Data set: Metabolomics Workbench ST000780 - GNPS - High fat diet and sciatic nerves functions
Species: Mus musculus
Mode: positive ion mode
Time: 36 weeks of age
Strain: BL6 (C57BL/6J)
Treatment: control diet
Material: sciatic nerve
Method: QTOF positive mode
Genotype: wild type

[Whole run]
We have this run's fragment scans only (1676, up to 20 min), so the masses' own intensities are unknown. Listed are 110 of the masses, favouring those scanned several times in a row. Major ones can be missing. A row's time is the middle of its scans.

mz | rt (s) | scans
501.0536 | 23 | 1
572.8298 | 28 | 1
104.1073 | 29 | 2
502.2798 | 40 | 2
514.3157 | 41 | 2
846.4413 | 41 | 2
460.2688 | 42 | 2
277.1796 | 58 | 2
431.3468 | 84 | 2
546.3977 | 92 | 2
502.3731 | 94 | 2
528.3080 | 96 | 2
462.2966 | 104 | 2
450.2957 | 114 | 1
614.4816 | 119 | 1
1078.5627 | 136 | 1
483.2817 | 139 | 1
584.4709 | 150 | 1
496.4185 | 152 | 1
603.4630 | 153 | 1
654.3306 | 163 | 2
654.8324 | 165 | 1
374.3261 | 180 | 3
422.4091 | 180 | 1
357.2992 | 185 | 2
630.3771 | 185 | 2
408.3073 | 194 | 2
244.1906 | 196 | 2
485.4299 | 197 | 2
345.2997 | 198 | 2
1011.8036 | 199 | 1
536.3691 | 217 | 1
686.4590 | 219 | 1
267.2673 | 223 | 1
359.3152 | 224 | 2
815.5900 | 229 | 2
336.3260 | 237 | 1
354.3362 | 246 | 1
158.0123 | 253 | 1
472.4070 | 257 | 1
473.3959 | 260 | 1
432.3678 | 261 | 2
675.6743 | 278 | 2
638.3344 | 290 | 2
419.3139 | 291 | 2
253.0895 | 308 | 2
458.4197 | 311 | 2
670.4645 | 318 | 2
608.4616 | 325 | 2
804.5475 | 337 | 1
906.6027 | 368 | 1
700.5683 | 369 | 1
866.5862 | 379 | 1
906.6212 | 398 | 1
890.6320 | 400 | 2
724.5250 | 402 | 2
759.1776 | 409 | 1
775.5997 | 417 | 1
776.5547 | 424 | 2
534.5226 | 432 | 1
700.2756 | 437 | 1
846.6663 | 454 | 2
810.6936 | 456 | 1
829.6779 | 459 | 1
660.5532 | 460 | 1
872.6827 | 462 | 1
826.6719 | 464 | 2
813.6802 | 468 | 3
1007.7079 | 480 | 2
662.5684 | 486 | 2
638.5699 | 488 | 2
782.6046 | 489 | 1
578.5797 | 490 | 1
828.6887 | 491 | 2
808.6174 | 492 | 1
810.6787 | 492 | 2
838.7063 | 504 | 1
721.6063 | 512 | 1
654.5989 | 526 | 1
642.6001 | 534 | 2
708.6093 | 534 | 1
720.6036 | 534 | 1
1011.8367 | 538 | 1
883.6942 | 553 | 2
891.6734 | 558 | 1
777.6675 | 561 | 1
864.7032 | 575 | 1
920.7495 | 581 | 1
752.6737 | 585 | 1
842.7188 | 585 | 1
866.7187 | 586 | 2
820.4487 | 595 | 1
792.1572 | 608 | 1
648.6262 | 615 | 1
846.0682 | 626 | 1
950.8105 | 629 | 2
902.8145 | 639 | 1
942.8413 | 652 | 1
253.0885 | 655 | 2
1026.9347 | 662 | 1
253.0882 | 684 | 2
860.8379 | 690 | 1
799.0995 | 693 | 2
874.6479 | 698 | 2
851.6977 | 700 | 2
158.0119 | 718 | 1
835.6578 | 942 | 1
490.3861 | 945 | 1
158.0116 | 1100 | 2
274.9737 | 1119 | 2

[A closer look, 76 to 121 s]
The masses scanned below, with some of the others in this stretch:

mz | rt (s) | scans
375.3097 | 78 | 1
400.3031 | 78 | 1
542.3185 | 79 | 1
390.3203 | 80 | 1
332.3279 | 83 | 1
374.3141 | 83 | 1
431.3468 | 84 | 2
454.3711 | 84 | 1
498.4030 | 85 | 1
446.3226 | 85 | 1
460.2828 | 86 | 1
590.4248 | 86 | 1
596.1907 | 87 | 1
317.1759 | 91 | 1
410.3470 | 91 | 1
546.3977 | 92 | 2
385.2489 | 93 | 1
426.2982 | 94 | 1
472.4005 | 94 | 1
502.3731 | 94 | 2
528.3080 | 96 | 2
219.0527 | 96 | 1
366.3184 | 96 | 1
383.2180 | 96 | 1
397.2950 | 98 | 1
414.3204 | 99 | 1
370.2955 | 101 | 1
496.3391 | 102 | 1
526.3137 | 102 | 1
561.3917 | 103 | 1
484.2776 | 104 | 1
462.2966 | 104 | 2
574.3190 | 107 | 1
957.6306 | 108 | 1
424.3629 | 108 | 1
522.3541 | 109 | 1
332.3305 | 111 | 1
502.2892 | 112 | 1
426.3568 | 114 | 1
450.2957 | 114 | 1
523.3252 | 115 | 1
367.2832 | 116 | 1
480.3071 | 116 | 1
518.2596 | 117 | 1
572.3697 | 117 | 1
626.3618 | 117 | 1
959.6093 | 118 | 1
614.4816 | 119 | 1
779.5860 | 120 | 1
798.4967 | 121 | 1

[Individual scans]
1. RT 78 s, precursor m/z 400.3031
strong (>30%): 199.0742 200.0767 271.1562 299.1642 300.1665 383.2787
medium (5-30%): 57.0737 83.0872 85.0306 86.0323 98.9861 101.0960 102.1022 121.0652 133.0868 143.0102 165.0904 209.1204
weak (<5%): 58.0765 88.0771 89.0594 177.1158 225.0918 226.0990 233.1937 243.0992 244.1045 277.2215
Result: Tentatively Triton X-45(n=4), CC(C)(C)CC(C)(C)c1ccc(OCCOCCOCCOCCO)cc1 (C22H38O5, [M+NH4]+).

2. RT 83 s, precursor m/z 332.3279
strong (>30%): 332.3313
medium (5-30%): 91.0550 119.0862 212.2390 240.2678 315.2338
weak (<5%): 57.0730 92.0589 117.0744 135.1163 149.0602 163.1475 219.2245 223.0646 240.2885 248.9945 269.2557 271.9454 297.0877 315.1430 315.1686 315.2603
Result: Composition C23H42N+; not identified further. Class: Benzene and substituted derivatives. A better scan would help confirm this.
Fragment ions:
91.0550 C7H7+
119.0862 C9H11+
135.1163 C10H15+ (loss of C13H27N)
163.1475 C12H19+ (loss of C11H23N)
212.2390 C14H30N+ (loss of C9H12)
240.2678 C16H34N+ (loss of C7H8)
332.3313 C23H42N+ precursor

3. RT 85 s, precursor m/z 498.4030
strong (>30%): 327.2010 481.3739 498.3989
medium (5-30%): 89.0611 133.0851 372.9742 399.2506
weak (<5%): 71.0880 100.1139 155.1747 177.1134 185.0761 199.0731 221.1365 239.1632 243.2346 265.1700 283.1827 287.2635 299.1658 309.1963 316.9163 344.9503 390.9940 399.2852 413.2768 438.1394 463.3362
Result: Ion C25H56NO8+, likely [M+NH4]+ of C25H52O8; structure open. Class: Organooxygen compounds.
Possible structures for C25H52O8 [M+NH4]+ (probability):
CCCCCCCCCC(C)OCCOCCOCCOCCOCCOCCOCCO (in silico) 0.13
CCCCCCCCCCCOCCOCCOCCOCCOCCOCCOCCO 0.12
none of these 0.75
Fragment ions:
89.0611 C4H9O2+
133.0851 C6H13O3+
177.1134 C8H17O4+
327.2010 C14H31O8+ (loss of C11H25N)
481.3739 C25H53O8+ (loss of NH3)
498.3989 C25H56NO8+ precursor

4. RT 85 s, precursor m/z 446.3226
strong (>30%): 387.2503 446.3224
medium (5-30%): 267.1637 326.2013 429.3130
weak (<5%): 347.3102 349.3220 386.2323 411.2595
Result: A weak lead: CAR 18:2, C25H45NO4, [M+Na]+.
Fragment ions:
387.2503 C22H36NaO4+ (loss of C3H9N)
446.3224 C25H45NNaO4+ precursor

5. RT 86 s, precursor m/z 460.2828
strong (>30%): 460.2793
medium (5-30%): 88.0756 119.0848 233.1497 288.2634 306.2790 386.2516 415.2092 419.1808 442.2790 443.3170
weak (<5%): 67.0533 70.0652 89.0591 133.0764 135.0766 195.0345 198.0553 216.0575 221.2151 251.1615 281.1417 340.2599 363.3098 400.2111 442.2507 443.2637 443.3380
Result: Fragments with one fitting formula: 89.0591 C4H9O2+, 88.0756 C4H10NO+.

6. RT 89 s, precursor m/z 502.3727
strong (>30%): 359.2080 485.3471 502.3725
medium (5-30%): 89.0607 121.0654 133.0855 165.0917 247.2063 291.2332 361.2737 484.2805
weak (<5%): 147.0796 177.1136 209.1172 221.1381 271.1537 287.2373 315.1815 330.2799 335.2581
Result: Ion C27H52NO7+, likely [M+NH4]+ of C27H48O7; structure open.
Possible structures for C27H48O7 [M+NH4]+ (probability):
CCCCCCC(C)(C)c1ccc(OCCOCCOCCOCCOCCOCCO)cc1 0.13
CCCCCCCCCc1ccc(OCCOCCOCCOCCOCCOCCO)cc1 0.12
none of these 0.75
Fragment ions:
121.0654 C8H9O+
165.0917 C10H13O2+
209.1172 C12H17O3+
247.2063 C17H27O+
359.2080 C18H31O7+ (loss of C9H21N)
485.3471 C27H49O7+ (loss of NH3)
502.3725 C27H52NO7+ precursor

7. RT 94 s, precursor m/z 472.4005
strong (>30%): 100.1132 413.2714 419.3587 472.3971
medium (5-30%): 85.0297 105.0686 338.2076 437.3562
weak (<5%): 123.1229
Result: Tentative composition C27H54NO5+. A better scan would help confirm this.
Fragment ions:
85.0297 C4H5O2+
100.1132 C6H14N+
472.3971 C27H54NO5+ precursor

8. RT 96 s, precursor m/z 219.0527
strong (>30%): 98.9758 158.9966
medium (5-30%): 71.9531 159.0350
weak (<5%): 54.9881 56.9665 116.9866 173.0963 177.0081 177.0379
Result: Likely metal adduct ion.

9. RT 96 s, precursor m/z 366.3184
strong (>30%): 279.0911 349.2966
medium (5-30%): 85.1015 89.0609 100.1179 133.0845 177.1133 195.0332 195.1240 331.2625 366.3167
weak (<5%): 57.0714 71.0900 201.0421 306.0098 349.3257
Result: Tentatively 2-[2-[2-(2-undecoxyethoxy)ethoxy]ethoxy]ethanol, CCCCCCCCCCCOCCOCCOCCOCCO or a related isomer (C19H40O5, [M+NH4]+).
Fragment ions:
85.1015 C6H13+
195.1240 C8H19O5+ (loss of C11H25N)
349.2966 C19H41O5+ (loss of NH3)

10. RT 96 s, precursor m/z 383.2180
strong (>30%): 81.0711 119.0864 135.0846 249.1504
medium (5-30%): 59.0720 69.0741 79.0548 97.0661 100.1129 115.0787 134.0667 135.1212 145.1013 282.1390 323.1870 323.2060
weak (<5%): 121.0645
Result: Tentative composition C24H31O4+. A better scan would help confirm this.
Fragment ions:
79.0548 C6H7+
81.0711 C6H9+
97.0661 C6H9O+
119.0864 C9H11+
145.1013 C11H13+
249.1504 C15H21O3+ (loss of C9H10O)

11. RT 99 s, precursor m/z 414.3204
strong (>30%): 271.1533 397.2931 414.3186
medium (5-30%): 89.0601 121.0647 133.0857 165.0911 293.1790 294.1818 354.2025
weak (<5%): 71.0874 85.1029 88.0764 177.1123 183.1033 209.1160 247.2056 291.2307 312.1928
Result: Tentatively CCCCCCC(C)(C)c1ccc(OCCOCCOCCOCCO)cc1 or a related isomer (C23H40O5, [M+NH4]+).
Possible structures for C23H40O5 [M+NH4]+ (probability):
CCCCCCC(C)(C)c1ccc(OCCOCCOCCOCCO)cc1 0.43
nonoxynol 4, CCCCCCCCCc1ccc(OCCOCCOCCOCCO)cc1 0.14
CCCCCC(C)(CC)c1ccc(OCCOCCOCCOCCO)cc1 0.03
none of these 0.40
Fragment ions:
121.0647 C8H9O+
165.0911 C10H13O2+
209.1160 C12H17O3+
271.1533 C14H23O5+ (loss of C9H21N)
397.2931 C23H41O5+ (loss of NH3)
414.3186 C23H44NO5+ precursor

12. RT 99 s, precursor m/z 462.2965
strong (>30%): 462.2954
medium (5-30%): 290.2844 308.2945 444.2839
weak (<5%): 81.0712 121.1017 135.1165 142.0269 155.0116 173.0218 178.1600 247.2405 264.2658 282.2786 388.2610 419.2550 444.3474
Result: A weak lead: LPE O-18:3, C23H44NO6P, [M+H]+. Another ion of the same compound would help confirm this.
Fragment ions:
247.2405 C18H31+
282.2786 C18H36NO+ (loss of C5H9O5P)
290.2844 C20H36N+ (loss of C3H9O6P)
308.2945 C20H38NO+ (loss of C3H7O5P)
388.2610 C20H39NO4P+ (loss of C3H6O2)
462.2954 C23H45NO6P+ precursor

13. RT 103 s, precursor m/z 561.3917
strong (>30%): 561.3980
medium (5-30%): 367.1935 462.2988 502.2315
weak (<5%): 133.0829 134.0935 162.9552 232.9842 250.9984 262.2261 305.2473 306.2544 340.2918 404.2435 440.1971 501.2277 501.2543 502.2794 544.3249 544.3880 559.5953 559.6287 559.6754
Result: Composition C28H58NaO9+; not identified further. Another ion of the same compound would help confirm this.

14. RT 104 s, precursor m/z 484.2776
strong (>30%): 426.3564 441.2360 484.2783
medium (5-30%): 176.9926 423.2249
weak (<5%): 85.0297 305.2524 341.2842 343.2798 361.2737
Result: Comes out with scan 12, and together they fit one molecule, C23H44NO6P, as [M+H]+ there and [M+Na]+ here. A weak lead: LPE O-18:3, C23H44NO6P, [M+Na]+.
Fragment ions:
176.9926 C3H7NaO5P+
423.2249 C21H37NaO5P+ (loss of C2H7NO)
441.2360 C21H39NaO6P+ (loss of C2H5N)
484.2783 C23H44NNaO6P+ precursor

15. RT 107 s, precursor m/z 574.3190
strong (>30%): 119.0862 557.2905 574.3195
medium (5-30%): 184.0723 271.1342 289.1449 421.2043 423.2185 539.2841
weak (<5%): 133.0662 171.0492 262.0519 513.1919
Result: Fragments with one fitting formula: 119.0862 C9H11+.

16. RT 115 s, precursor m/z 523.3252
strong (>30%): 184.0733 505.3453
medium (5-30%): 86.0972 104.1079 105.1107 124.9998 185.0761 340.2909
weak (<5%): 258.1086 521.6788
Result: Fragments with one fitting formula: 104.1079 C5H14NO+, 86.0972 C5H12N+. Possible markers: 104.1079 (choline).

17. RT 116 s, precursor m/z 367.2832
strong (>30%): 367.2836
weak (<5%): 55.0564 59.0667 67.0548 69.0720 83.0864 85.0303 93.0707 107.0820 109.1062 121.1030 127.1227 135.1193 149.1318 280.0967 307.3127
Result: Tentative composition C22H39O4+.

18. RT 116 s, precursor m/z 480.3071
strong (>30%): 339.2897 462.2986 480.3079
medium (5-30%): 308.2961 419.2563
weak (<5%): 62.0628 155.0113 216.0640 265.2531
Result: LPE 18:1, C23H46NO7P, [M+H]+; lysophosphatidylethanolamine by its class-specific fragments.
Fragment ions:
265.2531 C18H33O+
308.2961 C20H38NO+ (loss of C3H9O6P)
339.2897 C21H39O3+ (loss of C2H8NO4P)
419.2563 C21H40O6P+ (loss of C2H7NO)
462.2986 C23H45NO6P+ (loss of H2O)
480.3079 C23H47NO7P+ precursor

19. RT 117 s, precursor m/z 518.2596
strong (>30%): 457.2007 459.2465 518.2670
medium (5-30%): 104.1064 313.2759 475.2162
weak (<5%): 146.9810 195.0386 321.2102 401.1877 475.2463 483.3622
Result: Appears at about the same time as scan 18, and the two masses fit one molecule, C23H46NO7P, as [M+H]+ there and [M+K]+ here. The ion is then C23H46KNO7P+.

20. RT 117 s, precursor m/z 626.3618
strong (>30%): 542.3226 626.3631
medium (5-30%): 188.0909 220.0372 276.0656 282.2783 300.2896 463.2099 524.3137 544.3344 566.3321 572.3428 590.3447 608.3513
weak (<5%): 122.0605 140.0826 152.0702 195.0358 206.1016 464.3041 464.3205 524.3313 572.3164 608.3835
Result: Ranked ion formulas (unconfirmed): C31H52N3O10+, score 0.09. Neutral losses: 2 H2O to 590.3447.

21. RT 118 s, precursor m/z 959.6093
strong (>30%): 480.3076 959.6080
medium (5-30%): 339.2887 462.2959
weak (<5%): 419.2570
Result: Comes out with scan 18, and the two masses fit one molecule, C23H46NO7P, as [M+H]+ there and [2M+H]+ here. So this ion is probably C46H93N2O14P2+.
Fragment ions:
339.2887 C21H39O3+
959.6080 C46H93N2O14P2+ precursor

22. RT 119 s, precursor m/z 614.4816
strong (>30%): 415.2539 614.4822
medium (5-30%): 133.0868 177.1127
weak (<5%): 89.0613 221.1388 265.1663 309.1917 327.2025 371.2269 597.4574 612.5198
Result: Ion C31H68NO10+, likely [M+NH4]+ of C31H64O10; structure open.
Possible structures for C31H64O10 [M+NH4]+ (probability):
CCCCCCCCCCCCCOCCOCCOCCOCCOCCOCCOCCOCCOCCO 0.05
CCCCCCCC(CCCCC)OCCOCCOCCOCCOCCOCCOCCOCCOCCO 0.05
CCCCCCCCCCCC(C)OCCOCCOCCOCCOCCOCCOCCOCCOCCO (in silico) 0.03
none of these 0.87
Fragment ions:
133.0868 C6H13O3+
177.1127 C8H17O4+
221.1388 C10H21O5+
371.2269 C16H35O9+
415.2539 C18H39O10+ (loss of C13H29N)
597.4574 C31H65O10+ (loss of NH3)
614.4822 C31H68NO10+ precursor

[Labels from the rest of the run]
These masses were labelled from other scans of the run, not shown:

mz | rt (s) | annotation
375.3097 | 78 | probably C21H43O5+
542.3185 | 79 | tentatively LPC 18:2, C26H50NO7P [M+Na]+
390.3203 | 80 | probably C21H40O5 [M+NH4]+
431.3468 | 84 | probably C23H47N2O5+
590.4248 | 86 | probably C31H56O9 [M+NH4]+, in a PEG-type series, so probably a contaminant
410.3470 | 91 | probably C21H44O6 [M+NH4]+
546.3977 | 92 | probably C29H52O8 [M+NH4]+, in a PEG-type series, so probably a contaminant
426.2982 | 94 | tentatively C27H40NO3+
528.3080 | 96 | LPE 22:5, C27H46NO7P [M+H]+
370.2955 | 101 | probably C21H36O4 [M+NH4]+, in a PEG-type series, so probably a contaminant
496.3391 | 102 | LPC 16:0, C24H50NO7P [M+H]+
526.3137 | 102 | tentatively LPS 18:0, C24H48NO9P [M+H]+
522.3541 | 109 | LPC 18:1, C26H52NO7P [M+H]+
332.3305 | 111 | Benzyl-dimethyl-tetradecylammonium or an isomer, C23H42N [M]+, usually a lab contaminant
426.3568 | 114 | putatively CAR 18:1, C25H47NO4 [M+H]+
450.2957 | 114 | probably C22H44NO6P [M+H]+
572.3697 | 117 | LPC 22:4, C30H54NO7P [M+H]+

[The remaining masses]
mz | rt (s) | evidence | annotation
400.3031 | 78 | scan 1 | tentatively Triton X-45(n=4), C22H38O5 [M+NH4]+, usually a lab contaminant
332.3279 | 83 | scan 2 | probably C23H42N+
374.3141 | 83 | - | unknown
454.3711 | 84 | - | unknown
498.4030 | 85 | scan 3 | probably C25H52O8 [M+NH4]+
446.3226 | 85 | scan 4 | tentatively CAR 18:2, C25H45NO4 [M+Na]+
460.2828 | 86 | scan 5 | unknown
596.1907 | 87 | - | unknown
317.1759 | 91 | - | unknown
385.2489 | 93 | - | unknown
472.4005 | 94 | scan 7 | tentatively C27H54NO5+
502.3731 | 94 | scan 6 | probably C27H48O7 [M+NH4]+, in a PEG-type series, so probably a contaminant
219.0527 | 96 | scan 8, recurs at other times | probably a metal adduct ion (perhaps background, or a peak's tail)
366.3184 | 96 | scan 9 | tentatively 2-[2-[2-(2-undecoxyethoxy)ethoxy]ethoxy]ethanol or an isomer, C19H40O5 [M+NH4]+, usually a lab contaminant
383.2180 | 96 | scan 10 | tentatively C24H31O4+
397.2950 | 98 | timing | probably [M+H]+ of the molecule that gives 414.3204 (tentatively CCCCCCC(C)(C)c1ccc(OCCOCCOCCOCCO)cc1 or an isomer), usually a lab contaminant
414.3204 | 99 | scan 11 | tentatively CCCCCCC(C)(C)c1ccc(OCCOCCOCCOCCO)cc1 or an isomer, C23H40O5 [M+NH4]+, usually a lab contaminant
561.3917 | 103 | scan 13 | probably C28H58NaO9+
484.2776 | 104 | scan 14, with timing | probably [M+Na]+ of the molecule that gives 462.2966 (tentatively LPE O-18:3)
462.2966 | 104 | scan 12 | tentatively LPE O-18:3, C23H44NO6P [M+H]+
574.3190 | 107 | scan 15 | unknown
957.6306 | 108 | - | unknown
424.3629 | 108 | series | likely a PEG-type polymer or detergent, in a series with steps of C2H4O
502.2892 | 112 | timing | probably [M+Na]+ of the molecule that gives 480.3071 (LPE 18:1)
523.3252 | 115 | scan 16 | unknown
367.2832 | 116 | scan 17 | tentatively C22H39O4+
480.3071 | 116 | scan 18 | LPE 18:1, C23H46NO7P [M+H]+
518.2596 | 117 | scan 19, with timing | probably [M+K]+ of the molecule that gives 480.3071 (LPE 18:1)
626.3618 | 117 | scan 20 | unknown
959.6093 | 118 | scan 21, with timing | probably [2M+H]+ of the molecule that gives 480.3071 (LPE 18:1)
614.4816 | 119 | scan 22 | probably C31H64O10 [M+NH4]+, in a PEG-type series, so probably a contaminant
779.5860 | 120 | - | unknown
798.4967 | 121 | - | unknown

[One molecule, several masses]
- At 99 s, 2 masses probably come from one molecule, tentatively CCCCCCC(C)(C)c1ccc(OCCOCCOCCOCCO)cc1 or an isomer (C23H40O5), usually a lab contaminant: 414.3204 [M+NH4]+ and 397.2950 [M+H]+.
- At 104 s, 2 masses probably come from one molecule, tentatively LPE O-18:3 (C23H44NO6P): 462.2966 [M+H]+ and 484.2776 [M+Na]+.
- At 116 s, 4 masses probably come from one molecule, LPE 18:1 (C23H46NO7P): 480.3071 [M+H]+, 502.2892 [M+Na]+, 518.2596 [M+K]+ and 959.6093 [2M+H]+.